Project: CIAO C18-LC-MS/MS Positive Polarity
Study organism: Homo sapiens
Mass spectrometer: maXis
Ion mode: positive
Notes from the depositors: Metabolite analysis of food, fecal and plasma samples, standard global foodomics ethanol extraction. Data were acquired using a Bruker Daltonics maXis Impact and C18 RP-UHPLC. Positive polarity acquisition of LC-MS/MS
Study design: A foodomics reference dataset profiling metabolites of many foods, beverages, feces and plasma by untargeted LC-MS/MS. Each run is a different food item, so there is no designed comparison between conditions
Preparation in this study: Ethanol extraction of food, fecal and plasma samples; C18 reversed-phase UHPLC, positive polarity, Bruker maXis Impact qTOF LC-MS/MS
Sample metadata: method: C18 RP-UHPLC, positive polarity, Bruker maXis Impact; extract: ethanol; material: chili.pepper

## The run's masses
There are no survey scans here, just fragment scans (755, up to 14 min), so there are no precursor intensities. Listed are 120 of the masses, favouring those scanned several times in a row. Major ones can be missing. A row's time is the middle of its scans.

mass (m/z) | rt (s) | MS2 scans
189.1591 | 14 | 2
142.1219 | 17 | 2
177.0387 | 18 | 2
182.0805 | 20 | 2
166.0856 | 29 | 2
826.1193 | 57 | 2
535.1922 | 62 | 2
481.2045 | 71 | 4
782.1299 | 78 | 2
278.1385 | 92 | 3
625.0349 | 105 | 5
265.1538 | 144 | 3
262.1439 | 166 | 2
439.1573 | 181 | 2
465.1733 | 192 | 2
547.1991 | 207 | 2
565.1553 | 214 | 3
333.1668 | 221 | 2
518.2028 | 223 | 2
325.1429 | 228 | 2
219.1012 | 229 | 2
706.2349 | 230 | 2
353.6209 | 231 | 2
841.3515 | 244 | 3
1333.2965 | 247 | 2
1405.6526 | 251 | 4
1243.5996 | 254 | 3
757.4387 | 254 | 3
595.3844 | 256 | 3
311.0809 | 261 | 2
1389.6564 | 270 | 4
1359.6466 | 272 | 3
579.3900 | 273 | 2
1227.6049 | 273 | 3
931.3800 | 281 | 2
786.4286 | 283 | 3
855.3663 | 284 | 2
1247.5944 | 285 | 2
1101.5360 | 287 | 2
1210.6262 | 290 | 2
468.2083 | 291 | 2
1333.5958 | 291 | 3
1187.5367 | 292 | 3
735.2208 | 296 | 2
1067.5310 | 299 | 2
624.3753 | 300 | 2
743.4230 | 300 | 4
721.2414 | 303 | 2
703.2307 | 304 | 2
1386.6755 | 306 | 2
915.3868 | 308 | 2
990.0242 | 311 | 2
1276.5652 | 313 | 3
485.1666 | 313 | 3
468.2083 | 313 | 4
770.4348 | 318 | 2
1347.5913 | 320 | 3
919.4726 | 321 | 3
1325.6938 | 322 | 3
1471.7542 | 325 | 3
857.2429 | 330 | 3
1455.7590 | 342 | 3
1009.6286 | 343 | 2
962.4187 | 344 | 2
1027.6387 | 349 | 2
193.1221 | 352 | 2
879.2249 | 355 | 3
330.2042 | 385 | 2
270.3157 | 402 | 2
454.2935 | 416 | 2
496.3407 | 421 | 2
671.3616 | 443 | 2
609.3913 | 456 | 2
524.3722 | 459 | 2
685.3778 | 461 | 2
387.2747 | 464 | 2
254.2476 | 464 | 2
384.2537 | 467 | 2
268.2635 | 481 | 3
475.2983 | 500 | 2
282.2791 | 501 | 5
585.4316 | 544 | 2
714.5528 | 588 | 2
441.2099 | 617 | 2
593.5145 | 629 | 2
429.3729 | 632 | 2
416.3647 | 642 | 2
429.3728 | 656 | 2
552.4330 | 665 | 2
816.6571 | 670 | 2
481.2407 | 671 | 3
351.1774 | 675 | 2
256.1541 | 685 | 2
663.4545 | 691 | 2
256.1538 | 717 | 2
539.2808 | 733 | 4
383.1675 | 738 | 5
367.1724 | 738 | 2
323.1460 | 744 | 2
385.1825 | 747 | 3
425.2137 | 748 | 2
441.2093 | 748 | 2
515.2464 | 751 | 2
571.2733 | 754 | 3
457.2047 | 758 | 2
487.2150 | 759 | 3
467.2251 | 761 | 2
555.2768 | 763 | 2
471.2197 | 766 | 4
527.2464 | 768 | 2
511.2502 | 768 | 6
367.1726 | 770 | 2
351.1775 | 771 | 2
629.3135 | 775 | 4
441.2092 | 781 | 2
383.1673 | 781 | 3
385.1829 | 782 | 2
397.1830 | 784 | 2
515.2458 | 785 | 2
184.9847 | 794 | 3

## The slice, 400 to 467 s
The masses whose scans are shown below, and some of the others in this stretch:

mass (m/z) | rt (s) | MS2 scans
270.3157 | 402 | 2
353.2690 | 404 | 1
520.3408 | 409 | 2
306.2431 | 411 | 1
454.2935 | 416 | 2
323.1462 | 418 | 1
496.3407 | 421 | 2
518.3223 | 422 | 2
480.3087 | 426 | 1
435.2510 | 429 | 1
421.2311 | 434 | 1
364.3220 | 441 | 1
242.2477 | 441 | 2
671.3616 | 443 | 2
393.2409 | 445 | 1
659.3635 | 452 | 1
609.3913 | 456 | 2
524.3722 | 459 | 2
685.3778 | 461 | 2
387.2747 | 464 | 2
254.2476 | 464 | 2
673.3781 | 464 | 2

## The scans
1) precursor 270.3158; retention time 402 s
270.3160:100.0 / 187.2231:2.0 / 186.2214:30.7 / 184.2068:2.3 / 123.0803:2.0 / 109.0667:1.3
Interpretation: Composition C18H40N+; not identified further.
Peak formulas, by exact mass: m/z 270.3160 C18H40N+ precursor | m/z 186.2214 C12H28N+ | m/z 184.2068 C12H26N+

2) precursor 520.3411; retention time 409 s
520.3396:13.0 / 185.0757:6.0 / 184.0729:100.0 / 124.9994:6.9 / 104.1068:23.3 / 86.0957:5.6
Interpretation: Level 3: LPC 18:2 | C26H50NO7P | [M+H]+.
Peak formulas, by exact mass: m/z 520.3396 C26H51NO7P+ precursor | m/z 184.0729 C5H15NO4P+ | m/z 124.9994 C2H6O4P+ | m/z 104.1068 C5H14NO+ | m/z 86.0957 C5H12N+

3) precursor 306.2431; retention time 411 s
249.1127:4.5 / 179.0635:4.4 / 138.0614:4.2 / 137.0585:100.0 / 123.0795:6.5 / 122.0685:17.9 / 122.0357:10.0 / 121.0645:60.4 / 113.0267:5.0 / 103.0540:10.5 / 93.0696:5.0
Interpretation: Best ion formula, uncertain: C19H32NO2+.
Peak formulas, by exact mass: m/z 137.0585 C8H9O2+ | m/z 123.0795 C8H11O+ | m/z 121.0645 C8H9O+ | m/z 103.0540 C8H7+ | m/z 93.0696 C7H9+

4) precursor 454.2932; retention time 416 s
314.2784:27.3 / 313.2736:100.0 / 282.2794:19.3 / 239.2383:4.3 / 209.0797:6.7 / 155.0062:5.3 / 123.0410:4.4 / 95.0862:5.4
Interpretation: Lipid: LPE 16:0 (C21H44NO7P, [M+H]+). Branching and the place of the chain on the backbone are not determined.
Peak formulas, by exact mass: m/z 313.2736 C19H37O3+ | m/z 282.2794 C18H36NO+ | m/z 209.0797 C11H13O4+ | m/z 95.0862 C7H11+

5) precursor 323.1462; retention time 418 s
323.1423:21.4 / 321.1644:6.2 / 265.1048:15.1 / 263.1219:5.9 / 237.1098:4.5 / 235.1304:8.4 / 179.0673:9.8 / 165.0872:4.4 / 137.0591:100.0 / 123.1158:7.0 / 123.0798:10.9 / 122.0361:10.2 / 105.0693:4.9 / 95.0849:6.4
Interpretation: Best ion formula, uncertain: C15H24NaO6+. The call may need more than this one scan.
Peak formulas, by exact mass: m/z 323.1423 C15H24NaO6+ precursor | m/z 179.0673 C8H12NaO3+ | m/z 165.0872 C8H14NaO2+ | m/z 137.0591 C8H9O2+ | m/z 123.1158 C9H15+ | m/z 123.0798 C8H11O+ | m/z 105.0693 C8H9+ | m/z 95.0849 C7H11+

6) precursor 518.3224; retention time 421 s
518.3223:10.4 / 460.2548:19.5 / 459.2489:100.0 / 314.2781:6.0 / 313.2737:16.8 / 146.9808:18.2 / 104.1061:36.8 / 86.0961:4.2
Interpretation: Level 3: C24H50NO7P | [M+Na]+ | LPC 16:0 or isomer.
Peak formulas, by exact mass: m/z 518.3223 C24H50NNaO7P+ precursor | m/z 459.2489 C21H41NaO7P+ | m/z 313.2737 C19H37O3+ | m/z 146.9808 C2H5NaO4P+ | m/z 104.1061 C5H14NO+ | m/z 86.0961 C5H12N+

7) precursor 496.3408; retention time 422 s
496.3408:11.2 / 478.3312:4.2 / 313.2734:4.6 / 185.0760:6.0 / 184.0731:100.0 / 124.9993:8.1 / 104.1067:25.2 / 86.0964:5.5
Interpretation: Elutes with scan 6, and together they fit one molecule, C24H50NO7P, as [M+Na]+ there and [M+H]+ here. LPC 16:0, C24H50NO7P, [M+H]+; lysophosphatidylcholine by its class-specific fragments.
Peak formulas, by exact mass: m/z 496.3408 C24H51NO7P+ precursor | m/z 478.3312 C24H49NO6P+ | m/z 313.2734 C19H37O3+ | m/z 184.0731 C5H15NO4P+ | m/z 124.9993 C2H6O4P+ | m/z 104.1067 C5H14NO+ | m/z 86.0964 C5H12N+

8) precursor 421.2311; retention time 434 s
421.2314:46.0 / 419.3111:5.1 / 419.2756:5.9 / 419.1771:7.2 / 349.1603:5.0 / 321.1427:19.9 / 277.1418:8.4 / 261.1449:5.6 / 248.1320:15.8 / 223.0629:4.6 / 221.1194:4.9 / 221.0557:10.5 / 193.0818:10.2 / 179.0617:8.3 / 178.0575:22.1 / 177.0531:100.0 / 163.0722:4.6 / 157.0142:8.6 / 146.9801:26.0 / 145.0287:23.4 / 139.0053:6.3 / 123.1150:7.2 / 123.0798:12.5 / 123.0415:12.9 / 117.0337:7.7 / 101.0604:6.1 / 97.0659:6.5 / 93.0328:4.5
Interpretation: Composition C18H39NaO7P+; not identified further. This scan alone may not settle the call.

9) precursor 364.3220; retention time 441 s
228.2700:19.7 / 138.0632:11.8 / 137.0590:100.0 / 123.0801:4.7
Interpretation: Formula candidates: C23H42NO2+, score 0.40. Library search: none.

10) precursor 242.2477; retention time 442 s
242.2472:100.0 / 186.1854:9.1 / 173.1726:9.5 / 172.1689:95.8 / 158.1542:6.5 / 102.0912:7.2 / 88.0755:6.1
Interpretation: C15H32NO+; most likely C15H31NO as [M+H]+. No structure assigned.
Possible structures for C15H31NO [M+H]+ (probability): N-pentyldecanamide, CCCCCCCCCC(=O)NCCCCC, p=0.12 | N-(3-methylbutyl)decanamide, CCCCCCCCCC(=O)NCCC(C)C, p=0.08 | CCCCCCCCCC(=O)NCC(C)CC (in silico), p=0.06 | 8-methyl-N-pentylnonanamide, CCCCCNC(=O)CCCCCCC(C)C, p=0.04 | not listed, p=0.70
Peak formulas, by exact mass: m/z 242.2472 C15H32NO+ precursor | m/z 186.1854 C11H24NO+ | m/z 172.1689 C10H22NO+ | m/z 158.1542 C9H20NO+ | m/z 102.0912 C5H12NO+ | m/z 88.0755 C4H10NO+

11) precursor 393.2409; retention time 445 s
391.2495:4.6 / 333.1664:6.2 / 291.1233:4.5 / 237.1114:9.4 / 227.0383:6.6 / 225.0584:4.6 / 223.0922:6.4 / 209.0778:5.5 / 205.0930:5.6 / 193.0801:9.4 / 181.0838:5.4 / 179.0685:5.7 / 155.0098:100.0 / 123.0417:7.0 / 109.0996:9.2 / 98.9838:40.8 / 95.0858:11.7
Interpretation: Composition C19H38O6P+; not identified further.
Peak formulas, by exact mass: m/z 181.0838 C10H13O3+ | m/z 179.0685 C10H11O3+ | m/z 155.0098 C3H8O5P+ | m/z 109.0996 C8H13+ | m/z 98.9838 H4O4P+ | m/z 95.0858 C7H11+

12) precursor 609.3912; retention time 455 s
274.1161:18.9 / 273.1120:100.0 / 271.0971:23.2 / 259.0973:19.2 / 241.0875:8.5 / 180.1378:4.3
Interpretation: Tentatively COc1cc(CNC(=O)CCCCC=CC(C)C)cc(-c2cc(CNC(=O)CCCCC=CC(C)C)cc(OC)c2O)c1O (C36H52N2O6, [M+H]+).
Possible structures for C36H52N2O6 [M+H]+ (probability): COc1cc(CNC(=O)CCCCC=CC(C)C)cc(-c2cc(CNC(=O)CCCCC=CC(C)C)cc(OC)c2O)c1O, p=0.52 | COc1c(O)ccc(CNC(=O)CCCCC=CC(C)C)c1-c1c(CNC(=O)CCCCC=CC(C)C)ccc(O)c1OC, p=0.06 | COc1cc(CNC(=O)CCCCC=CC(C)C)cc(-c2c(CNC(=O)CCCCC=CC(C)C)ccc(O)c2OC)c1O, p=0.06 | COc1cc(CNC(=O)CCCCC=CC(C)C)ccc1Oc1cc(CNC(=O)CCCCC=CC(C)C)cc(OC)c1O, p=0.05 | not listed, p=0.31
Peak formulas, by exact mass: m/z 273.1120 C16H17O4+ | m/z 271.0971 C16H15O4+ | m/z 259.0973 C15H15O4+ | m/z 180.1378 C11H18NO+

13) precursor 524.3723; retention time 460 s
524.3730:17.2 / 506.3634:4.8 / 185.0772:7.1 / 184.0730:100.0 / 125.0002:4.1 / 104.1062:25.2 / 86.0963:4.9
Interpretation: lysophosphatidylcholine; LPC 18:0; C26H54NO7P; [M+H]+. The spectrum gives chain length, not branching or attachment site.
Peak formulas, by exact mass: m/z 524.3730 C26H55NO7P+ precursor | m/z 184.0730 C5H15NO4P+ | m/z 125.0002 C2H6O4P+ | m/z 104.1062 C5H14NO+ | m/z 86.0963 C5H12N+

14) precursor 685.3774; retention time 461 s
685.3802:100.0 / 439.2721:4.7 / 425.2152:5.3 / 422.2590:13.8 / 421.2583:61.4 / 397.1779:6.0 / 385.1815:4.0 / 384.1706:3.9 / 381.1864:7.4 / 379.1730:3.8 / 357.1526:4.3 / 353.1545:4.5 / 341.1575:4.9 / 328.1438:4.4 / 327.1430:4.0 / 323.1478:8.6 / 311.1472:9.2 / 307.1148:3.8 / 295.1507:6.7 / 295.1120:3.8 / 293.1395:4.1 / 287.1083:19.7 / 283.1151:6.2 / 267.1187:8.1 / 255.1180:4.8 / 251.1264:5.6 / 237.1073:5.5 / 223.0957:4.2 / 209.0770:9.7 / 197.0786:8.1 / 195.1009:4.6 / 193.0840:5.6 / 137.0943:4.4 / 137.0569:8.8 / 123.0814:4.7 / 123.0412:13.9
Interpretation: Low-mass fragments fit 123.0814 C8H11O+. Formula: undetermined. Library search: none.

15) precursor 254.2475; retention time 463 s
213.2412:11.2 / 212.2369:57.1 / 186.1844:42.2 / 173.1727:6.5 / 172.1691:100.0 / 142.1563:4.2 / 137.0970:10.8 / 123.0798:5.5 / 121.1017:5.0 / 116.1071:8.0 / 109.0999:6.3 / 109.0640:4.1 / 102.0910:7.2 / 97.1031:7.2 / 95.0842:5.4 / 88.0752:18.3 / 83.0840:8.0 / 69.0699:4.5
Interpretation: C16H32NO+; most likely C16H31NO as [M+H]+. No structure assigned. This scan alone may not settle the call.
Possible structures for C16H31NO [M+H]+ (probability): amylamine-C11:1, C=CCCCCCCCCC(=O)NCCCCC, p=0.17 | N-[(Z)-tetradec-9-enyl]acetamide, CCCCC=CCCCCCCCCNC(C)=O, p=0.07 | N-cyclohexyldecanamide, CCCCCCCCCC(=O)NC1CCCCC1, p=0.05 | not listed, p=0.71
Peak formulas, by exact mass: m/z 212.2369 C14H30N+ | m/z 186.1844 C11H24NO+ | m/z 172.1691 C10H22NO+ | m/z 137.0970 C9H13O+ | m/z 123.0798 C8H11O+ | m/z 121.1017 C9H13+ | m/z 116.1071 C6H14NO+ | m/z 109.0999 C8H13+ | m/z 109.0640 C7H9O+ | m/z 102.0910 C5H12NO+ | m/z 95.0842 C7H11+ | m/z 88.0752 C4H10NO+ | m/z 83.0840 C6H11+ | m/z 69.0699 C5H9+

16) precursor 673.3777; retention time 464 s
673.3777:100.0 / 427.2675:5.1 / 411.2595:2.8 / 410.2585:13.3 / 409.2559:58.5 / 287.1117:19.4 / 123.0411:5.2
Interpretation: C32H58NaO13+; most likely C32H58O13 as [M+Na]+. No structure assigned.
Peak formulas, by exact mass: m/z 123.0411 C5H8NaO2+

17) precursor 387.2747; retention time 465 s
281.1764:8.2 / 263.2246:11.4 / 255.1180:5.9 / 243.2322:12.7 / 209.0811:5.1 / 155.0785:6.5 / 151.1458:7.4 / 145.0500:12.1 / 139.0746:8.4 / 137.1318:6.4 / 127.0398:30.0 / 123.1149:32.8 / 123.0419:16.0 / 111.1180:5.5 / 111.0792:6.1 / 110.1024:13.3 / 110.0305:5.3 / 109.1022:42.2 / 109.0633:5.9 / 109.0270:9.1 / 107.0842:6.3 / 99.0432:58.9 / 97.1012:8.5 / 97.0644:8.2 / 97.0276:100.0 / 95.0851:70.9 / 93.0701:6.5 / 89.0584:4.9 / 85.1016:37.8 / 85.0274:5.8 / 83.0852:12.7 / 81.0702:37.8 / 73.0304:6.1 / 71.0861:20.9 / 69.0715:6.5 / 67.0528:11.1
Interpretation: Composition C21H39O6+; not identified further.
Peak formulas, by exact mass: m/z 243.2322 C15H31O2+ | m/z 209.0811 C11H13O4+ | m/z 145.0500 C6H9O4+ | m/z 139.0746 C8H11O2+ | m/z 137.1318 C10H17+ | m/z 127.0398 C6H7O3+ | m/z 123.1149 C9H15+ | m/z 111.0792 C7H11O+ | m/z 109.1022 C8H13+ | m/z 109.0633 C7H9O+ | m/z 109.0270 C6H5O2+ | m/z 107.0842 C8H11+ | m/z 99.0432 C5H7O2+ | m/z 97.1012 C7H13+ | m/z 97.0644 C6H9O+ | m/z 97.0276 C5H5O2+ | m/z 95.0851 C7H11+ | m/z 93.0701 C7H9+ | m/z 85.1016 C6H13+ | m/z 85.0274 C4H5O2+ | m/z 83.0852 C6H11+ | m/z 81.0702 C6H9+ | m/z 71.0861 C5H11+ | m/z 67.0528 C5H7+

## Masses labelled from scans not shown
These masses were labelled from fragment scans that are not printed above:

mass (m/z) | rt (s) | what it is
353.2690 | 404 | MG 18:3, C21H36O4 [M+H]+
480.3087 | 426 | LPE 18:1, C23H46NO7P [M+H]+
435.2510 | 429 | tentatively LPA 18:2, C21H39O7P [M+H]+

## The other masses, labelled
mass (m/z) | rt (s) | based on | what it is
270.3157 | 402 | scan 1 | C18H40N+
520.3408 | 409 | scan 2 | LPC 18:2, C26H50NO7P [M+H]+
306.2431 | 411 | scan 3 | tentatively C19H32NO2+
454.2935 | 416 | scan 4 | LPE 16:0, C21H44NO7P [M+H]+
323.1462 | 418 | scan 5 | tentatively C15H24NaO6+
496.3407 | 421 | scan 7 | LPC 16:0, C24H50NO7P [M+H]+
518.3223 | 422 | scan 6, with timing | probably [M+Na]+ of the molecule that gives 496.3407 (LPC 16:0)
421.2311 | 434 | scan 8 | probably C18H39NaO7P+
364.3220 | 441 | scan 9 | no label
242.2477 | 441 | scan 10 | probably C15H31NO [M+H]+
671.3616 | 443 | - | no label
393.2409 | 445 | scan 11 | C19H38O6P+
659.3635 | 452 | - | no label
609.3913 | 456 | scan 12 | tentatively COc1cc(CNC(=O)CCCCC=CC(C)C)cc(-c2cc(CNC(=O)CCCCC=CC(C)C)cc(OC)c2O)c1O, C36H52N2O6 [M+H]+
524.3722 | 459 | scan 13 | LPC 18:0, C26H54NO7P [M+H]+
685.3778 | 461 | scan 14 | no label
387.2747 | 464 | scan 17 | C21H39O6+
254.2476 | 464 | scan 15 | probably C16H31NO [M+H]+
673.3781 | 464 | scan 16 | probably C32H58O13 [M+Na]+

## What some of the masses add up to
- At 421 s, 2 masses probably come from one molecule, LPC 16:0 (C24H50NO7P): 496.3407 [M+H]+ and 518.3223 [M+Na]+.